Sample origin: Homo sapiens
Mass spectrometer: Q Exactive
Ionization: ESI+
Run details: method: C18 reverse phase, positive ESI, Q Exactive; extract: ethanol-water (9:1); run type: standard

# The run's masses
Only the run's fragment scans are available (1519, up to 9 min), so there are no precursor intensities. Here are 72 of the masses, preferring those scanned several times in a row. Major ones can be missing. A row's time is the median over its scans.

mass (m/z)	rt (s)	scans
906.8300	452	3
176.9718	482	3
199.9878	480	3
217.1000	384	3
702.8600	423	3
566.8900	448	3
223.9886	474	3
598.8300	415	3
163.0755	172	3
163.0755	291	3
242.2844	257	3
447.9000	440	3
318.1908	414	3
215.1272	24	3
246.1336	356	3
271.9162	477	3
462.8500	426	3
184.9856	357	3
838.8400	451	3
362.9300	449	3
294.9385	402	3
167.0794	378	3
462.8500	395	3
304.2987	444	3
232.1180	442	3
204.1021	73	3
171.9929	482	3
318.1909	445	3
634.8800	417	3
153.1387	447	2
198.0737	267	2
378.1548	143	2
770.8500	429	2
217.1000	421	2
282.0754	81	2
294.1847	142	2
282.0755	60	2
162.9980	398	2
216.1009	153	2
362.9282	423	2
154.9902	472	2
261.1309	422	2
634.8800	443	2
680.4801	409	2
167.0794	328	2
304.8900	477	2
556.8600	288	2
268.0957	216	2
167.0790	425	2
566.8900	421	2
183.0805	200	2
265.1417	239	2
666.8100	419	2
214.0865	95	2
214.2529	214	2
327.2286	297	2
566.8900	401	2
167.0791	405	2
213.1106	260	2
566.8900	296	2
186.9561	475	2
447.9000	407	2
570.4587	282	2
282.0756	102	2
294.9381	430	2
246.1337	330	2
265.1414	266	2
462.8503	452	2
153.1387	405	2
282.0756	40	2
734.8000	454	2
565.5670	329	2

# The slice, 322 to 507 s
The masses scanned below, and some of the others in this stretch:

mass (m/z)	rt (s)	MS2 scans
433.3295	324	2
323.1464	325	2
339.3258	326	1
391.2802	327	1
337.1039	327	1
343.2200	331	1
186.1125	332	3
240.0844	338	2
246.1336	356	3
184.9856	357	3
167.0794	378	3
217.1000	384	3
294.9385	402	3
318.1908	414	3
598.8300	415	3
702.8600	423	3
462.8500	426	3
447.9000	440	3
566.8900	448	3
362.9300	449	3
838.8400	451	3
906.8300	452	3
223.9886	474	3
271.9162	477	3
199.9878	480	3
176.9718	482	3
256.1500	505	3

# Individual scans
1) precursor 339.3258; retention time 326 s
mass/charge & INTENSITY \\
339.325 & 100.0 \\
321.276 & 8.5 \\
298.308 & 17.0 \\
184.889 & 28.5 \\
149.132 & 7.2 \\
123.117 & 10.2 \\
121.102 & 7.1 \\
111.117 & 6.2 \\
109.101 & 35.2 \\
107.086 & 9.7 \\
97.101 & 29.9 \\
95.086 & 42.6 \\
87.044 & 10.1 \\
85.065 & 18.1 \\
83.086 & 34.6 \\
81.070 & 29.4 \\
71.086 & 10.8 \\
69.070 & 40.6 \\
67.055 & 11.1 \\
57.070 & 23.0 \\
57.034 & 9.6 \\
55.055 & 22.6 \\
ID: C22H43O2+; most likely C22H42O2 as [M+H]+. No structure assigned. (p = 0.76).
Peak formulas, by exact mass:
- m/z 339.325 precursor
- m/z 149.132 C11H17+
- m/z 123.117 C9H15+
- m/z 121.102 C9H13+
- m/z 111.117 C8H15+
- m/z 109.101 C8H13+
- m/z 107.086 C8H11+
- m/z 97.101 C7H13+
- m/z 95.086 C7H11+
- m/z 87.044 C4H7O2+
- m/z 85.065 C5H9O+
- m/z 83.086 C6H11+
- m/z 81.070 C6H9+
- m/z 71.086 C5H11+
- m/z 69.070 C5H9+
- m/z 67.055 C5H7+
- m/z 57.070 C4H9+
- m/z 57.034 C3H5O+
- m/z 55.055 C4H7+

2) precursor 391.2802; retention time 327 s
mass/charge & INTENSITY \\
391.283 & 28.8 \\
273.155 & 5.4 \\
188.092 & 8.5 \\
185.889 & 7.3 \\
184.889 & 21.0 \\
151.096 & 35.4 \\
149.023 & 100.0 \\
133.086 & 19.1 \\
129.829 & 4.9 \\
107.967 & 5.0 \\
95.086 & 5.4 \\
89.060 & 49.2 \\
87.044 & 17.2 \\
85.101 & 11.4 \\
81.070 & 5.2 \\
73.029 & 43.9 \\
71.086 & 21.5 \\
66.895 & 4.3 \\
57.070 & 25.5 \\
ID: Fragments with one fitting formula: 95.086 C7H11+, 89.060 C4H9O2+, 87.044 C4H7O2+, 85.101 C6H13+, 81.070 C6H9+, 73.029 C3H5O2+, 71.086 C5H11+, 57.070 C4H9+. Possible markers: 89.060 (polyethylene glycol unit). Formula: undetermined. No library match.

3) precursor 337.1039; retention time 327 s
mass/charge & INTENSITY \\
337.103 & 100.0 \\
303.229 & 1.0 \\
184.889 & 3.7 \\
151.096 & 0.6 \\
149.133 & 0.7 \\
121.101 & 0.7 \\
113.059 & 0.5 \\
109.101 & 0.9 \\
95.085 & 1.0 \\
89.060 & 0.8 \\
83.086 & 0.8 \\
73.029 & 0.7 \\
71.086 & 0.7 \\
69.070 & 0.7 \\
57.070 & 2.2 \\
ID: C18H18NaO5+; most likely C18H18O5 as [M+Na]+. No structure assigned. This scan alone may not settle the call. (p = 0.72).
Peak formulas, by exact mass:
- m/z 337.103 precursor
- m/z 121.101 C9H13+
- m/z 113.059 C6H9O2+
- m/z 109.101 C8H13+
- m/z 95.085 C7H11+
- m/z 83.086 C6H11+
- m/z 73.029 C3H5O2+
- m/z 71.086 C5H11+
- m/z 69.070 C5H9+
- m/z 57.070 C4H9+

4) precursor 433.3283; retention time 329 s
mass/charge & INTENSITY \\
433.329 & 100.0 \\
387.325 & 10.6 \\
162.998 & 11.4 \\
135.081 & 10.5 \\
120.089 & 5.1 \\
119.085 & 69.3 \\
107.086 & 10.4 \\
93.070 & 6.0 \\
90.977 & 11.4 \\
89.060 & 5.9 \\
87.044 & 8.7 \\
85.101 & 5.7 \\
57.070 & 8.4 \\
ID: Neutral losses: CH2O2 to 387.325. Formula candidates: C22H45N2O6+, score 0.69; C27H45O4+, score 0.23. The first would be C22H44N2O6 as [M+H]+. Assuming C22H45N2O6+: fragments: 135.081 C9H11O+, 119.085 C9H11+, 107.086 C8H11+, 93.070 C7H9+, 87.044 C4H7O2+, 85.101 C6H13+, 57.070 C4H9+. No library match.

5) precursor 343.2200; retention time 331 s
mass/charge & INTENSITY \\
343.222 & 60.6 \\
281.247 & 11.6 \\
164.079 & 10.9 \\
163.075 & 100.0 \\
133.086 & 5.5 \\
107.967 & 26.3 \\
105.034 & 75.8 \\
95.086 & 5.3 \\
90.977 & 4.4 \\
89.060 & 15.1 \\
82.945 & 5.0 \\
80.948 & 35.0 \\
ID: Fragments with one fitting formula: 95.086 C7H11+, 89.060 C4H9O2+. Possible markers: 89.060 (polyethylene glycol unit). Formula: undetermined. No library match.

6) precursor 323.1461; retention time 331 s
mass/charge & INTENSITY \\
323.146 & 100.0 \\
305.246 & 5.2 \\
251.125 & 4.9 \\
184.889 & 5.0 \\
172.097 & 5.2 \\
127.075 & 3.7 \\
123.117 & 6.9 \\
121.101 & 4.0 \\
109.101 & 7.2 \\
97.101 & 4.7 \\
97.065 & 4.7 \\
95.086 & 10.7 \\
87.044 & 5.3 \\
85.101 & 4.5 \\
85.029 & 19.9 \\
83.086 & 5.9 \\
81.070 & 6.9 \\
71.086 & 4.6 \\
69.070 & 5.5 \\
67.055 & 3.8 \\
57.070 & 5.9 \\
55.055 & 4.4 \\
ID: Best ion formula, uncertain: C15H24NaO6+. This scan alone may not settle the call. (p = 0.76).
Peak formulas, by exact mass:
- m/z 323.146 precursor
- m/z 251.125 C12H20NaO4+ (loss of C3H4O2)
- m/z 127.075 C7H11O2+ (loss of C8H13NaO4)
- m/z 123.117 C9H15+
- m/z 121.101 C9H13+
- m/z 109.101 C8H13+
- m/z 97.101 C7H13+
- m/z 97.065 C6H9O+
- m/z 95.086 C7H11+
- m/z 87.044 C4H7O2+
- m/z 85.101 C6H13+
- m/z 85.029 C4H5O2+
- m/z 83.086 C6H11+
- m/z 81.070 C6H9+
- m/z 71.086 C5H11+
- m/z 69.070 C5H9+
- m/z 67.055 C5H7+
- m/z 57.070 C4H9+
- m/z 55.055 C4H7+

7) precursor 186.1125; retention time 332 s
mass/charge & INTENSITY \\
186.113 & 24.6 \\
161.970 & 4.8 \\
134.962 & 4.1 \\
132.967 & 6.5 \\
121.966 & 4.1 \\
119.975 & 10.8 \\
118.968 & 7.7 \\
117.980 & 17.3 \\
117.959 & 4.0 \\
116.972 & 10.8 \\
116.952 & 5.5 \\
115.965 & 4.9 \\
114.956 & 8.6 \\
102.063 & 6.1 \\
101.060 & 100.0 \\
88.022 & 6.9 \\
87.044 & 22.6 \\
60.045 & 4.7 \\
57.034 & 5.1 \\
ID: Best ion formula, uncertain: C9H16NO3+. (p = 0.63).
Peak formulas, by exact mass:
- m/z 186.113 precursor
- m/z 101.060 C5H9O2+ (loss of C4H7NO)
- m/z 87.044 C4H7O2+ (loss of C5H9NO)
- m/z 60.045 C2H6NO+ (loss of C7H10O2)
- m/z 57.034 C3H5O+ (loss of C6H11NO2)

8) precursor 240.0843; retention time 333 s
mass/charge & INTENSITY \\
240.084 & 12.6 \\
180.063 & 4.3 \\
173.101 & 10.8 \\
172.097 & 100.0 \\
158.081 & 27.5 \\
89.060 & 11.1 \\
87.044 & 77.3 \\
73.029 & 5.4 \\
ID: C9H15NNaO5+; most likely C9H15NO5 as [M+Na]+. No structure assigned. Another ion of the same compound would help confirm this. (p = 0.76).
Peak formulas, by exact mass:
- m/z 240.084 precursor
- m/z 180.063 C7H11NNaO3+ (loss of C2H4O2)
- m/z 172.097 C8H14NO3+ (loss of CHNaO2)
- m/z 158.081 C7H12NO3+ (loss of C2H3NaO2)
- m/z 89.060 C4H9O2+ (loss of C5H6NNaO3)
- m/z 87.044 C4H7O2+ (loss of C5H8NNaO3)
- m/z 73.029 C3H5O2+ (loss of C6H10NNaO3)

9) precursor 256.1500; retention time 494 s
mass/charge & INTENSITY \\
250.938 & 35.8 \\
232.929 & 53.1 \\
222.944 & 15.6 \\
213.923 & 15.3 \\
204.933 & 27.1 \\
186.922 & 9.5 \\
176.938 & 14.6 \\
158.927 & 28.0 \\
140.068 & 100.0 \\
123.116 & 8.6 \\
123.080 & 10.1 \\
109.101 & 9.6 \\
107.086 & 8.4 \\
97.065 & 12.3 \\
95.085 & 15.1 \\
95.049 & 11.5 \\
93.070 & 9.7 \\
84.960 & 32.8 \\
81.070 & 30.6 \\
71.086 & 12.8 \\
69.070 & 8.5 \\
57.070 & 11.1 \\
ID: Fragments with one fitting formula: 109.101 C8H13+, 71.086 C5H11+, 69.070 C5H9+, 57.070 C4H9+. Formula: undetermined. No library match.

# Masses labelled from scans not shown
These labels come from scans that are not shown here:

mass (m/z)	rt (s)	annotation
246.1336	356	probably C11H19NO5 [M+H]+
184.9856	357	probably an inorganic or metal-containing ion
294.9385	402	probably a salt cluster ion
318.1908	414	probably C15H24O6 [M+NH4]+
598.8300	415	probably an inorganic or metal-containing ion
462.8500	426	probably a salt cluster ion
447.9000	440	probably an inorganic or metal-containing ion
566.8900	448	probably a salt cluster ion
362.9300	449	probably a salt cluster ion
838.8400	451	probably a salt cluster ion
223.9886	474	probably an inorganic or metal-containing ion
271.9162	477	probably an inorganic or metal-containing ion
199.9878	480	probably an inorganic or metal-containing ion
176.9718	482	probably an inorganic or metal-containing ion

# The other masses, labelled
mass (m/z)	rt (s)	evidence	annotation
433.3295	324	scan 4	unknown
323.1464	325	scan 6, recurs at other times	tentatively C15H24NaO6+ (perhaps background, or a peak's tail)
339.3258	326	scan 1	probably C22H42O2 [M+H]+
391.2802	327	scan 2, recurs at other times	unknown (perhaps background, or a peak's tail)
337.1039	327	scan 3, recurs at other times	probably C18H18O5 [M+Na]+ (perhaps background, or a peak's tail)
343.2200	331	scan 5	unknown
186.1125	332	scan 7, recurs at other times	tentatively C9H16NO3+ (perhaps background, or a peak's tail)
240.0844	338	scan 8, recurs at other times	probably C9H15NO5 [M+Na]+ (perhaps background, or a peak's tail)
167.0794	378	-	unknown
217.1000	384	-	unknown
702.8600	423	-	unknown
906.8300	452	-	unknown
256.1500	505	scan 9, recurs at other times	unknown (perhaps background, or a peak's tail)